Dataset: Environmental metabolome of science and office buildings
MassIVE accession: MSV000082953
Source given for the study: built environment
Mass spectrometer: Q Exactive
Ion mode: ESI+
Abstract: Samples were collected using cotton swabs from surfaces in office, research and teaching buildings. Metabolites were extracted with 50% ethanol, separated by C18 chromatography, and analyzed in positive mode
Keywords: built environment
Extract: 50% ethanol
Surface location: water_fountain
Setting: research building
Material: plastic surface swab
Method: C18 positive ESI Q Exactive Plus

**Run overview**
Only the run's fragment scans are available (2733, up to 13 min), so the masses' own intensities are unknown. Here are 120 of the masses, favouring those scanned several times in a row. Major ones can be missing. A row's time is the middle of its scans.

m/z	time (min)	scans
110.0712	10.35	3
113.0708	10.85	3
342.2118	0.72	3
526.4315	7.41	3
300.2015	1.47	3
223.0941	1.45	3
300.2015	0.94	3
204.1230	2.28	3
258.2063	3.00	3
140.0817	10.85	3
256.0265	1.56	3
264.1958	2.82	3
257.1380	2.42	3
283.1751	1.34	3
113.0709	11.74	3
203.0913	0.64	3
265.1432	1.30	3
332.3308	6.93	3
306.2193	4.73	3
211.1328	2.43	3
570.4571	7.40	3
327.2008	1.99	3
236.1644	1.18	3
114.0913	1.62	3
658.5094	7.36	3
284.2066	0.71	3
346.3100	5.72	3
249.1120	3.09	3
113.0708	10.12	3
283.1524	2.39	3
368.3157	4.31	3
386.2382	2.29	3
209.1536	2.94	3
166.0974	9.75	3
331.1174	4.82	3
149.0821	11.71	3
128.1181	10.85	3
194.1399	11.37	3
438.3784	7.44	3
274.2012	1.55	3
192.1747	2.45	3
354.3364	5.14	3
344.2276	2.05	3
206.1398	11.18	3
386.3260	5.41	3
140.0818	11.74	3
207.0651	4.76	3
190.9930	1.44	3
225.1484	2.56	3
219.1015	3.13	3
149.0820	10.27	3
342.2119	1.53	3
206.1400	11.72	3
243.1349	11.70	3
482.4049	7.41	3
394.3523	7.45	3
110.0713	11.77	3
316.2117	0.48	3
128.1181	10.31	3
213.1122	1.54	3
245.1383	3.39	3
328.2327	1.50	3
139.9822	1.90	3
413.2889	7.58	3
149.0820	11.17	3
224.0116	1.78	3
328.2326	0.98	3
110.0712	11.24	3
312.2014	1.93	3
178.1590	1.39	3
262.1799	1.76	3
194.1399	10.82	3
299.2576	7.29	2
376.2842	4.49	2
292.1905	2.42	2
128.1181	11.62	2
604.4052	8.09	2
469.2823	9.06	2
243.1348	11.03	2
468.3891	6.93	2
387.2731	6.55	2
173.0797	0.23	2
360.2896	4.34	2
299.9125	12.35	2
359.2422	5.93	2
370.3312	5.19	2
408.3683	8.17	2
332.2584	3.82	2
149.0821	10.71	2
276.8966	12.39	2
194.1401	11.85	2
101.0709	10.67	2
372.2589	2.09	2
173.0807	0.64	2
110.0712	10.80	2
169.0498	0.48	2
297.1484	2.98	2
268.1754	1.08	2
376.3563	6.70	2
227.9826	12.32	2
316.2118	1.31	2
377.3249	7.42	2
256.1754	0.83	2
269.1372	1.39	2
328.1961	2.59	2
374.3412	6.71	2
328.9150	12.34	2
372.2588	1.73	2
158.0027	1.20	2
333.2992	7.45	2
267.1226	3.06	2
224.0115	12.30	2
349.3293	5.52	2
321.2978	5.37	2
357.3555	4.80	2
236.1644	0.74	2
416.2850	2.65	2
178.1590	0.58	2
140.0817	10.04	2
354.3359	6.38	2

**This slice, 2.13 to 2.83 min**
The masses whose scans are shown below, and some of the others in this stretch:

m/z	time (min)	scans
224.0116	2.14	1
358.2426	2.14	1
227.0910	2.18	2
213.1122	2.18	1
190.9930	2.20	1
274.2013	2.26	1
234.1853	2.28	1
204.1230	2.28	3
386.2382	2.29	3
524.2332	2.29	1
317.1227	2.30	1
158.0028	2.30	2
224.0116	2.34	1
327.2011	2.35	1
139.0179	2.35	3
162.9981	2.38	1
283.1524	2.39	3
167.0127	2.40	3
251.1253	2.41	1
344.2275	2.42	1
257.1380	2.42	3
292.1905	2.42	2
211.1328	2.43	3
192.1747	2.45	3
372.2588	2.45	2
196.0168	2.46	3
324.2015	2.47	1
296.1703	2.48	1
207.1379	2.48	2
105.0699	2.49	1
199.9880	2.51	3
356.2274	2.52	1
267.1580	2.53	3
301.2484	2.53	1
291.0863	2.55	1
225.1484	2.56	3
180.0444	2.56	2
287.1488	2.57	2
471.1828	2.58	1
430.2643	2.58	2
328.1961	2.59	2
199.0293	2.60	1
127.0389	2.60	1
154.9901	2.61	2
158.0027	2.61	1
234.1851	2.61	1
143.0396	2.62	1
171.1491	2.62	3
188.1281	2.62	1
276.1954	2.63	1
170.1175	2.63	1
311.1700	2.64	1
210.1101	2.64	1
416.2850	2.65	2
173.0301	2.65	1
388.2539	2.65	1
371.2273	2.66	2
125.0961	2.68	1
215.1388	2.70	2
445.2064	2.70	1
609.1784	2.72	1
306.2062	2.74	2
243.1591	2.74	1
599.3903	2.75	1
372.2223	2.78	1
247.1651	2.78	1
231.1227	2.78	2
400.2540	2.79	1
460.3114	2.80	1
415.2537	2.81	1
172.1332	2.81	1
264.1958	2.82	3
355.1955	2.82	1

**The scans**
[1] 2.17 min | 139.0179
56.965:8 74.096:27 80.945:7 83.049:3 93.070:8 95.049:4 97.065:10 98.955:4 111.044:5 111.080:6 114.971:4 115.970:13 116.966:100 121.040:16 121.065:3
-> Formula: undetermined. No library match.

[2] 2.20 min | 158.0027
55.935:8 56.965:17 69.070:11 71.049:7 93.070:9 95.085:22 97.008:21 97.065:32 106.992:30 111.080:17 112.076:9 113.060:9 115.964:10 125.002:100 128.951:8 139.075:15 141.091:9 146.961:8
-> Formula: undetermined. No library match.

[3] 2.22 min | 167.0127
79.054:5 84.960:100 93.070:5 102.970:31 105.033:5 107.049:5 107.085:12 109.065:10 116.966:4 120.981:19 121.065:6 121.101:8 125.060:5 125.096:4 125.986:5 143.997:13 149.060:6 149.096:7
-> Likely inorganic or metal-containing ion. (p = 0.80)

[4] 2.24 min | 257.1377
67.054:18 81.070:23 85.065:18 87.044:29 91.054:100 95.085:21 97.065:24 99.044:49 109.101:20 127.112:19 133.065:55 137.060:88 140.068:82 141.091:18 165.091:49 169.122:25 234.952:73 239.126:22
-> Tentative composition C13H21O5+. (p = 0.57).
Structure candidates for C13H20O5 [M+H]+, most likely first:
  2-[4-(3-Hydroxypropyl)-2-methoxyphenoxy]-1,3-propanediol, COc1cc(CCCO)ccc1OC(CO)CO, p=42%
  other, p=58%
Peaks:
  67.054 C5H7+
  81.070 C6H9+
  85.065 C5H9O+
  87.044 C4H7O2+
  91.054 C7H7+
  95.085 C7H11+
  97.065 C6H9O+
  99.044 C5H7O2+
  109.101 C8H13+
  127.112 C8H15O+
  133.065 C9H9O+
  137.060 C8H9O2+
  141.091 C8H13O2+
  165.091 C10H13O2+ loss of C3H8O3
  169.122 C10H17O2+ loss of C3H4O3

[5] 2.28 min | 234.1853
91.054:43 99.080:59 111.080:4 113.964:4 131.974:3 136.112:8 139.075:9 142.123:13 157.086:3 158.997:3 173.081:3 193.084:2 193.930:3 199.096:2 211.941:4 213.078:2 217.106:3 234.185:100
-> Ion C15H24NO+, likely [M]+ of C15H24NO; structure open. (p = 0.82). Likely class: Benzene and substituted derivatives.
Structure candidates for C15H24NO [M]+, most likely first:
  CC(=O)CCCC[N+](C)(C)Cc1ccccc1 (in silico), p=16%
  other, p=84%
Peaks:
  91.054 C7H7+
  99.080 C6H11O+
  111.080 C7H11O+
  136.112 C9H14N+ loss of C6H10O
  142.123 C8H16NO+ loss of C7H8
  234.185 C15H24NO+ (precursor)

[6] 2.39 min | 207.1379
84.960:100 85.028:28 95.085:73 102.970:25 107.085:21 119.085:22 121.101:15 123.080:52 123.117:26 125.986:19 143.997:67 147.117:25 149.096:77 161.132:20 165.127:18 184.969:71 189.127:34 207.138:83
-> The ion is C13H19O2+. (p = 1.00).
Peaks:
  85.028 C4H5O2+
  95.085 C7H11+
  107.085 C8H11+
  119.085 C9H11+ loss of C4H8O2
  121.101 C9H13+ loss of C4H6O2
  123.080 C8H11O+ loss of C5H8O
  123.117 C9H15+ loss of C4H4O2
  147.117 C11H15+ loss of C2H4O2
  149.096 C10H13O+ loss of C3H6O
  161.132 C12H17+ loss of CH2O2
  165.127 C11H17O+ loss of C2H2O
  189.127 C13H17O+ loss of H2O
  207.138 C13H19O2+ (precursor)

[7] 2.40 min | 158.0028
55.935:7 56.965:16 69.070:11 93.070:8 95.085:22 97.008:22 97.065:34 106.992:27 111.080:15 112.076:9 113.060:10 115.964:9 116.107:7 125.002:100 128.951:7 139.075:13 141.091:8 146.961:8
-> Formula: undetermined. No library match.

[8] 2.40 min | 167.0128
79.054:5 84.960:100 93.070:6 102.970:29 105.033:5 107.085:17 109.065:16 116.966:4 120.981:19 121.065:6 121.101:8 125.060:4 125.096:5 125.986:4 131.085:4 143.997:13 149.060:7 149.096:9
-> Likely inorganic or metal-containing ion. This scan alone may not settle the call. (p = 0.78)

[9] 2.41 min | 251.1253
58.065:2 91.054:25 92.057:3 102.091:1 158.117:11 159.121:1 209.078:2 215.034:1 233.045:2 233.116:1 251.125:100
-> Ion C12H20NaO4+, likely [M+Na]+ of C12H20O4; structure open. (p = 0.82).
Peaks:
  91.054 C7H7+
  209.078 C9H14NaO4+ loss of C3H6
  251.125 C12H20NaO4+ (precursor)

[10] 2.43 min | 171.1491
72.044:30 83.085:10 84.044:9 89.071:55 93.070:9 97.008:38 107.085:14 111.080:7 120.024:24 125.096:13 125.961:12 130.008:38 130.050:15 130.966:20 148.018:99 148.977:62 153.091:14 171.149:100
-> Tentative composition C9H19N2O+. This scan alone may not settle the call. Some main peaks are unassigned, so the spectrum may be mixed.

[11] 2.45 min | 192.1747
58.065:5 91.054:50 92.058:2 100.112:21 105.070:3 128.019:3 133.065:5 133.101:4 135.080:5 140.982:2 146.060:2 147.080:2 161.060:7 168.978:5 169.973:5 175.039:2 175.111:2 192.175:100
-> [M]+ of C13H22N; a weak lead is benzyl-butyl-dimethylazanium, CCCC[N+](C)(C)Cc1ccccc1 or something close to it. (p = 0.50). Likely class: Benzene and substituted derivatives.
Structure candidates for C13H22N [M]+, most likely first:
  benzyl-butyl-dimethylazanium, CCCC[N+](C)(C)Cc1ccccc1, p=41%
  other, p=59%
Peaks:
  58.065 C3H8N+
  91.054 C7H7+
  100.112 C6H14N+ loss of C7H8
  105.070 C8H9+ loss of C5H13N
  133.101 C10H13+ loss of C3H9N
  192.175 C13H22N+ (precursor)

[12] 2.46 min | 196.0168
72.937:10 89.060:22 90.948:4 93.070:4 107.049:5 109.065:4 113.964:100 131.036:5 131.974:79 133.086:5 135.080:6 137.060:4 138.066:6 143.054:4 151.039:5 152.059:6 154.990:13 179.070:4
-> Probably not a sample metabolite as such: iron adduct ion, FeC6H10N3O+. (p = 0.73)

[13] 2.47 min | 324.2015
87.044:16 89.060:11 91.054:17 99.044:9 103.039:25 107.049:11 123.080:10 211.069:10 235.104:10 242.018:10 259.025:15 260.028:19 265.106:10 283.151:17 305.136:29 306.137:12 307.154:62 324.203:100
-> Tentative composition C14H30NO7+. This ion alone may not settle the call.

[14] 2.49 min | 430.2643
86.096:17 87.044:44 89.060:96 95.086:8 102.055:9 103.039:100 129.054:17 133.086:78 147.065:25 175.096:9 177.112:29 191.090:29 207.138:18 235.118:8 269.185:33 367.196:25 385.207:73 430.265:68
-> Ion C18H40NO10+, likely [M+NH4]+ of C18H36O10; structure open. (p = 0.90).
Structure candidates for C18H36O10 [M+NH4]+, most likely first:
  CCOC(=O)COCCOCCOCCOCCOCCOCCOCCO, p=35%
  COC(=O)CCOCCOCCOCCOCCOCCOCCOCCO, p=13%
  other, p=52%
Peaks:
  87.044 C4H7O2+
  89.060 C4H9O2+
  95.086 C7H11+
  103.039 C4H7O3+
  129.054 C6H9O3+
  133.086 C6H13O3+
  147.065 C6H11O4+
  175.096 C8H15O4+
  177.112 C8H17O4+
  191.090 C8H15O5+
  207.138 C13H19O2+
  235.118 C10H19O6+
  367.196 C16H31O9+
  385.207 C16H33O10+ loss of C2H7N
  430.265 C18H40NO10+ (precursor)

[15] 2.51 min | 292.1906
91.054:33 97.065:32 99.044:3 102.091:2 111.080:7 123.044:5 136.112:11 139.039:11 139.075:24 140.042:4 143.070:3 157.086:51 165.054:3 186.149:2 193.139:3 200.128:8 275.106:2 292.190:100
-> Tentative composition C17H26NO3+. (p = 0.88). Likely class: Benzene and substituted derivatives.
Peaks:
  91.054 C7H7+
  97.065 C6H9O+
  99.044 C5H7O2+
  102.091 C5H12NO+
  111.080 C7H11O+
  123.044 C7H7O2+
  136.112 C9H14N+
  139.039 C7H7O3+
  139.075 C8H11O2+
  143.070 C7H11O3+
  157.086 C8H13O3+
  165.054 C9H9O3+
  186.149 C10H20NO2+
  200.128 C10H18NO3+ loss of C7H8
  292.190 C17H26NO3+ (precursor)

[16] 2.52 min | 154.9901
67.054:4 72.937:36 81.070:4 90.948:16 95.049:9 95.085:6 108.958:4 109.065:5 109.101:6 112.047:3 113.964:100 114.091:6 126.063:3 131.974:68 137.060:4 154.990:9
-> Likely inorganic or metal-containing ion. (p = 0.80)

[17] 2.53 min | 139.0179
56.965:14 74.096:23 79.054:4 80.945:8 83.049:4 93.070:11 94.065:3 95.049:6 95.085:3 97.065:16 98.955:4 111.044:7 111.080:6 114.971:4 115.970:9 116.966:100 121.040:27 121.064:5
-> Formula: undetermined. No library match.

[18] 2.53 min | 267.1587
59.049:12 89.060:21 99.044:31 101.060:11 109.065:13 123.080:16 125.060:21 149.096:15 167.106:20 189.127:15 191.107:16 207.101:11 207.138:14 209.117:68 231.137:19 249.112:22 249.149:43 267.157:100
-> The ion is C15H23O4+. (p = 1.00).
Peaks:
  59.049 C3H7O+
  99.044 C5H7O2+
  101.060 C5H9O2+
  109.065 C7H9O+
  123.080 C8H11O+
  125.060 C7H9O2+
  149.096 C10H13O+
  167.106 C10H15O2+
  189.127 C13H17O+ loss of C2H6O3
  191.107 C12H15O2+ loss of C3H8O2
  207.101 C12H15O3+ loss of C3H8O
  207.138 C13H19O2+ loss of C2H4O2
  209.117 C12H17O3+ loss of C3H6O
  231.137 C15H19O2+ loss of 2 H2O
  249.149 C15H21O3+ loss of H2O
  267.157 C15H23O4+ (precursor)

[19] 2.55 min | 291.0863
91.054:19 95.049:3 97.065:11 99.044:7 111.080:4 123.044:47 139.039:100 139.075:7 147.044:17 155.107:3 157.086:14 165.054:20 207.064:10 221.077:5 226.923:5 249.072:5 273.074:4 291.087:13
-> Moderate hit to epicatechin, Oc1cc(O)c2c(c1)OC(c1ccc(O)c(O)c1)C(O)C2; C15H14O6 as [M+H]+. The formula is firmer than the structure. The spectrum does not separate it from 3`,4,4`,5,7-Pentahydroxyflavan (Oc1cc(O)c2c(c1)OC(c1ccc(O)c(O)c1)CC2O). Compound class: Phenylpropanoids and polyketides > Flavonoids.
Peaks:
  95.049 C6H7O+
  123.044 C7H7O2+
  139.039 C7H7O3+
  147.044 C9H7O2+
  165.054 C9H9O3+
  207.064 C11H11O4+ loss of C4H4O2
  291.087 C15H15O6+ (precursor)

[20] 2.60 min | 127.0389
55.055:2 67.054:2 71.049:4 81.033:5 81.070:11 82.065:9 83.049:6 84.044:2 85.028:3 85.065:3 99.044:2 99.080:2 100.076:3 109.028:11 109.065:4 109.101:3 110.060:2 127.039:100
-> The ion is C6H7O3+.

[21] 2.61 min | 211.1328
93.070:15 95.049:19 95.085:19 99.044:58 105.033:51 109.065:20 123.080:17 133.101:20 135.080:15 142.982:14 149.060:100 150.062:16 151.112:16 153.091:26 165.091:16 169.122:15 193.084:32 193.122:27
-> The ion is best explained as C12H19O3+.
Peaks:
  93.070 C7H9+
  95.049 C6H7O+
  95.085 C7H11+
  99.044 C5H7O2+
  105.033 C7H5O+
  109.065 C7H9O+
  123.080 C8H11O+ loss of C4H8O2
  133.101 C10H13+ loss of C2H6O3
  135.080 C9H11O+ loss of C3H8O2
  149.060 C9H9O2+
  151.112 C10H15O+ loss of C2H4O2
  153.091 C9H13O2+ loss of C3H6O
  165.091 C10H13O2+ loss of C2H6O
  169.122 C10H17O2+ loss of C2H2O
  193.122 C12H17O2+ loss of H2O

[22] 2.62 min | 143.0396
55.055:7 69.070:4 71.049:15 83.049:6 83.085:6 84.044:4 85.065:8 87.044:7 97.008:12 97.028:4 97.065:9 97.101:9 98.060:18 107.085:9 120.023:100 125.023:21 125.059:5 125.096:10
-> Fragments with one fitting formula: 98.060 C5H8NO+, 97.065 C6H9O+, 83.049 C5H7O+, 71.049 C4H7O+. Formula: undetermined. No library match.

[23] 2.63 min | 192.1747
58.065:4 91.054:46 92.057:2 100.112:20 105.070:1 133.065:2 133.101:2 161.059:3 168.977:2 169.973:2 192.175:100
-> [M]+ of C13H22N; a weak lead is benzyl-butyl-dimethylazanium, CCCC[N+](C)(C)Cc1ccccc1 or something close to it. (p = 0.50). Likely class: Benzene and substituted derivatives.
Structure candidates for C13H22N [M]+, most likely first:
  benzyl-butyl-dimethylazanium, CCCC[N+](C)(C)Cc1ccccc1, p=41%
  other, p=59%
Peaks:
  58.065 C3H8N+
  91.054 C7H7+
  100.112 C6H14N+ loss of C7H8
  133.101 C10H13+ loss of C3H9N
  192.175 C13H22N+ (precursor)

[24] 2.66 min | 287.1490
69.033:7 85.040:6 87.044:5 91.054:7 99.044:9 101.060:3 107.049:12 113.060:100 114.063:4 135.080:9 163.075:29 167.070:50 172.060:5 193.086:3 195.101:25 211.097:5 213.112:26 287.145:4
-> Tentative composition C14H23O6+. (p = 0.64).
Structure candidates for C14H22O6 [M+H]+, most likely first:
  C=C(C)C(=O)OCCOCCOCCOC(=O)C(=C)C, p=11%
  other, p=89%
Peaks:
  69.033 C4H5O+
  87.044 C4H7O2+
  91.054 C7H7+
  99.044 C5H7O2+
  107.049 C7H7O+
  113.060 C6H9O2+
  135.080 C9H11O+
  167.070 C9H11O3+
  195.101 C11H15O3+ loss of C3H8O3
  211.097 C11H15O4+ loss of C3H8O2
  213.112 C11H17O4+ loss of C3H6O2
  287.145 C14H23O6+ (precursor)

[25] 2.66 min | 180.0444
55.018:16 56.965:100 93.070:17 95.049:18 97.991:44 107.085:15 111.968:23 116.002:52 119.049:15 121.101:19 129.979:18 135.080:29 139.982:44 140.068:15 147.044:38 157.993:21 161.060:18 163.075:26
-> Fragments with one fitting formula: 55.018 C3H3O+. Formula: undetermined. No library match.

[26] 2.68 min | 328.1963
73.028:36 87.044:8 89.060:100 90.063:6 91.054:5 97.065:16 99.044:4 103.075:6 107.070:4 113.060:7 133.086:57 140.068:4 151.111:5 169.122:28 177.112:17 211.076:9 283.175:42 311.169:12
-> [M+NH4]+ of C13H26O8, probably O=COCCOCCOCCOCCOCCOCCO. (p = 0.72). Likely class: Carboxylic acids and derivatives.
Structure candidates for C13H26O8 [M+NH4]+, most likely first:
  O=COCCOCCOCCOCCOCCOCCO, p=72%
  other, p=28%
Peaks:
  73.028 C3H5O2+
  87.044 C4H7O2+
  89.060 C4H9O2+ (*CCOCCO)
  91.054 C7H7+
  97.065 C6H9O+
  99.044 C5H7O2+
  103.075 C5H11O2+
  107.070 C4H11O3+
  113.060 C6H9O2+
  133.086 C6H13O3+ (*CCOCCOCCO)
  151.111 C10H15O+
  169.122 C10H17O2+
  177.112 C8H17O4+ (*CCOCCOCCOCCO)
  283.175 C12H27O7+ loss of CH3NO
  311.169 C13H27O8+ loss of NH3

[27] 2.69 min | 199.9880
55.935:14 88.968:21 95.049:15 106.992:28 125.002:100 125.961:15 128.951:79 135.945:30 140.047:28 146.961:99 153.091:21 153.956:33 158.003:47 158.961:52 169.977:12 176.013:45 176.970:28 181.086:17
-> Probably not a sample metabolite as such: iron adduct ion, FeC5H8N2O3+. (p = 0.95)

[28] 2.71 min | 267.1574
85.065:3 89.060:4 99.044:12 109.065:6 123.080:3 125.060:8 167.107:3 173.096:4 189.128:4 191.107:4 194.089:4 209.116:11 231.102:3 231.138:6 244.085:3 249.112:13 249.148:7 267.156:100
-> Tentative composition C13H24NaO4+. This scan alone may not settle the call. (p = 0.57).
Peaks:
  85.065 C5H9O+
  89.060 C4H9O2+
  99.044 C5H7O2+
  109.065 C7H9O+
  123.080 C8H11O+
  125.060 C7H9O2+
  167.107 C10H15O2+
  189.128 C13H17O+
  267.156 C13H24NaO4+ (precursor)

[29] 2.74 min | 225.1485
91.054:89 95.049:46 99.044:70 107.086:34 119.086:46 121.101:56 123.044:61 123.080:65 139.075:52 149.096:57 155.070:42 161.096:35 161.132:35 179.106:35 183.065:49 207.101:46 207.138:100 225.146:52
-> The ion is C13H21O3+. (p = 1.00).
Peaks:
  91.054 C7H7+
  95.049 C6H7O+
  99.044 C5H7O2+
  107.086 C8H11+
  119.086 C9H11+
  121.101 C9H13+
  123.044 C7H7O2+
  123.080 C8H11O+
  139.075 C8H11O2+ loss of C5H10O
  149.096 C10H13O+ loss of C3H8O2
  155.070 C8H11O3+ loss of C5H10
  161.096 C11H13O+
  161.132 C12H17+ loss of CH2O2 + H2O
  179.106 C11H15O2+ loss of C2H6O
  207.138 C13H19O2+ loss of H2O
  225.146 C13H21O3+ (precursor)

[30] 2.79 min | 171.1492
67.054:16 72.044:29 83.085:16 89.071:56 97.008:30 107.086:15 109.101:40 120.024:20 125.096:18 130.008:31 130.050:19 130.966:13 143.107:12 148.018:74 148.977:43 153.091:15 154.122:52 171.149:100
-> Ion C9H19N2O+, likely [M+H]+ of C9H18N2O; structure open. This scan alone may not settle the call. (p = 0.81).
Structure candidates for C9H20N2O2 [M+H-H2O]+, most likely first:
  7,8-diaminononanoic acid, CC(N)C(N)CCCCCC(=O)O, p=15%
  other, p=85%
Peaks:
  67.054 C5H7+
  72.044 C3H6NO+ loss of C6H13N
  83.085 C6H11+ loss of C3H8N2O
  89.071 C3H9N2O+ loss of C6H10
  107.086 C8H11+
  109.101 C8H13+ loss of CH6N2O
  125.096 C8H13O+ loss of CH6N2
  154.122 C9H16NO+ loss of NH3
  171.149 C9H19N2O+ (precursor)

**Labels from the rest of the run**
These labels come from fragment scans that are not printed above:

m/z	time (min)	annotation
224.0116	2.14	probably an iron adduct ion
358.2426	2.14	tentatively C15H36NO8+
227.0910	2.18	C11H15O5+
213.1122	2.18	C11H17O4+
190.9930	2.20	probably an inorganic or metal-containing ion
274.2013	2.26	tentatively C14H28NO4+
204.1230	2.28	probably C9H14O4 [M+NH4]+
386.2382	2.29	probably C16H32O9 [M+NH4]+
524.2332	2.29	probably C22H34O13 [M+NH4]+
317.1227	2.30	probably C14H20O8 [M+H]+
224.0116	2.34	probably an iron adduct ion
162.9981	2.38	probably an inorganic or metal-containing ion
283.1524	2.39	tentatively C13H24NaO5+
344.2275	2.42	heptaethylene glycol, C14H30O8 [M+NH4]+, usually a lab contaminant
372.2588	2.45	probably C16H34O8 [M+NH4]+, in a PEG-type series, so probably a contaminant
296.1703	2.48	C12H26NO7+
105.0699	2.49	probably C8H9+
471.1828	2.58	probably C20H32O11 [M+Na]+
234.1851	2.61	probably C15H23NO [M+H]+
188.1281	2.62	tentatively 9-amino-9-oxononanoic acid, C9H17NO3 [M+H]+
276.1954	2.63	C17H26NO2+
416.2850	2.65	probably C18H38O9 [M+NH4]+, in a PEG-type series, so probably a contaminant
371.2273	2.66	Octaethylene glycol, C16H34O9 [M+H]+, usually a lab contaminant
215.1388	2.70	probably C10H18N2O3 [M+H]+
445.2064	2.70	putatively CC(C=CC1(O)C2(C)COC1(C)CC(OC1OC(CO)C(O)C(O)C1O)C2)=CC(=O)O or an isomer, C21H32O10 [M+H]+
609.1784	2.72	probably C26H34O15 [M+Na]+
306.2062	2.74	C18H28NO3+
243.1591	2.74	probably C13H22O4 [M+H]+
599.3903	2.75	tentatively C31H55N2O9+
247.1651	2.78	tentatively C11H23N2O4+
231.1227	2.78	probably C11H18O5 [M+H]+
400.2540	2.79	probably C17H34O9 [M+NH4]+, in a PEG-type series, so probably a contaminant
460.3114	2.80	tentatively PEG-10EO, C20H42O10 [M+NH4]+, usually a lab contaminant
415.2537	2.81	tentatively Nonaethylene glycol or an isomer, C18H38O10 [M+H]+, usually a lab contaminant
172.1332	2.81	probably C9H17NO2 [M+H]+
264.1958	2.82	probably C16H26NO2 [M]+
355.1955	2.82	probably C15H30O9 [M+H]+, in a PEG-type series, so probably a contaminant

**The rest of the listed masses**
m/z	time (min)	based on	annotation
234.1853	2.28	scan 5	probably C15H24NO [M]+
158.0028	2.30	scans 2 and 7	unknown
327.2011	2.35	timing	probably [M+H]+ of the molecule that gives 344.2275 (heptaethylene glycol), usually a lab contaminant
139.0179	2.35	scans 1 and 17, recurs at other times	unknown (perhaps background, or a peak's tail)
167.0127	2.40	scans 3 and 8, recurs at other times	probably an inorganic or metal-containing ion (perhaps background, or a peak's tail)
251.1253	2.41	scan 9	probably C12H20O4 [M+Na]+
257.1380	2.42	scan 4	tentatively C13H21O5+
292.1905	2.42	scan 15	tentatively C17H26NO3+
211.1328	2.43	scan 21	C12H19O3+
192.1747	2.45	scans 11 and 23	tentatively benzyl-butyl-dimethylazanium or an isomer, C13H22N [M]+
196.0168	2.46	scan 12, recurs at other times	probably an iron adduct ion (perhaps background, or a peak's tail)
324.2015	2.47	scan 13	tentatively C14H30NO7+
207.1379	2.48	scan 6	C13H19O2+
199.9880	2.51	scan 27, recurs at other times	probably an iron adduct ion (perhaps background, or a peak's tail)
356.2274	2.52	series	likely a PEG-type polymer or detergent, one of a series with steps of C2H4O
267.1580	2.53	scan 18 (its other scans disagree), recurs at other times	C15H23O4+ (perhaps background, or a peak's tail)
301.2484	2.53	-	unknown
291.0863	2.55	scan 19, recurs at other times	tentatively epicatechin or an isomer, C15H14O6 [M+H]+ (perhaps background, or a peak's tail)
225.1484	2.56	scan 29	C13H21O3+
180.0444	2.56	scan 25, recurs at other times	unknown (perhaps background, or a peak's tail)
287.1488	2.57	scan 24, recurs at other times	tentatively C14H23O6+ (perhaps background, or a peak's tail)
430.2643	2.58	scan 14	probably C18H36O10 [M+NH4]+
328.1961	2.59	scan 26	likely O=COCCOCCOCCOCCOCCOCCO, C13H26O8 [M+NH4]+, usually a lab contaminant
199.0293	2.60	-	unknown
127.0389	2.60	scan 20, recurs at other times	probably C6H7O3+ (perhaps background, or a peak's tail)
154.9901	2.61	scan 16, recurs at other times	probably an inorganic or metal-containing ion (perhaps background, or a peak's tail)
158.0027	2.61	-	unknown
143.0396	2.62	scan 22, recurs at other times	unknown (perhaps background, or a peak's tail)
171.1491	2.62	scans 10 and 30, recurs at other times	probably C9H18N2O [M+H]+ (perhaps background, or a peak's tail)
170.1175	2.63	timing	probably [M+H-H2O]+ of the molecule that gives 188.1281 (tentatively 9-amino-9-oxononanoic acid)
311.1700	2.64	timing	probably [M+H]+ of the molecule that gives 328.1961 (likely O=COCCOCCOCCOCCOCCOCCO), usually a lab contaminant
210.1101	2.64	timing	probably [M+Na]+ of the molecule that gives 188.1281 (tentatively 9-amino-9-oxononanoic acid)
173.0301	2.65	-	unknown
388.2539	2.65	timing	probably [M+NH4]+ of the molecule that gives 371.2273 (Octaethylene glycol), usually a lab contaminant
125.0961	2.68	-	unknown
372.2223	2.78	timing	probably [M+NH4]+ of the molecule that gives 355.1955 (C15H30O9), in a PEG-type series, so probably a contaminant

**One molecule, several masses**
- At 2.42 min, 2 masses probably come from one molecule, heptaethylene glycol (C14H30O8), usually a lab contaminant: 344.2275 [M+NH4]+ and 327.2011 [M+H]+.
- At 2.59 min, 2 masses probably come from one molecule, likely O=COCCOCCOCCOCCOCCOCCO (C13H26O8), usually a lab contaminant: 328.1961 [M+NH4]+ and 311.1700 [M+H]+.
- At 2.62 min, 3 masses probably come from one molecule, tentatively 9-amino-9-oxononanoic acid (C9H17NO3): 188.1281 [M+H]+, 210.1101 [M+Na]+ and 170.1175 [M+H-H2O]+.
- At 2.66 min, 2 masses probably come from one molecule, Octaethylene glycol (C16H34O9), usually a lab contaminant: 371.2273 [M+H]+ and 388.2539 [M+NH4]+.
- At 2.82 min, 2 masses probably come from one molecule, C15H30O9, in a PEG-type series, so probably a contaminant: 355.1955 [M+H]+ and 372.2223 [M+NH4]+.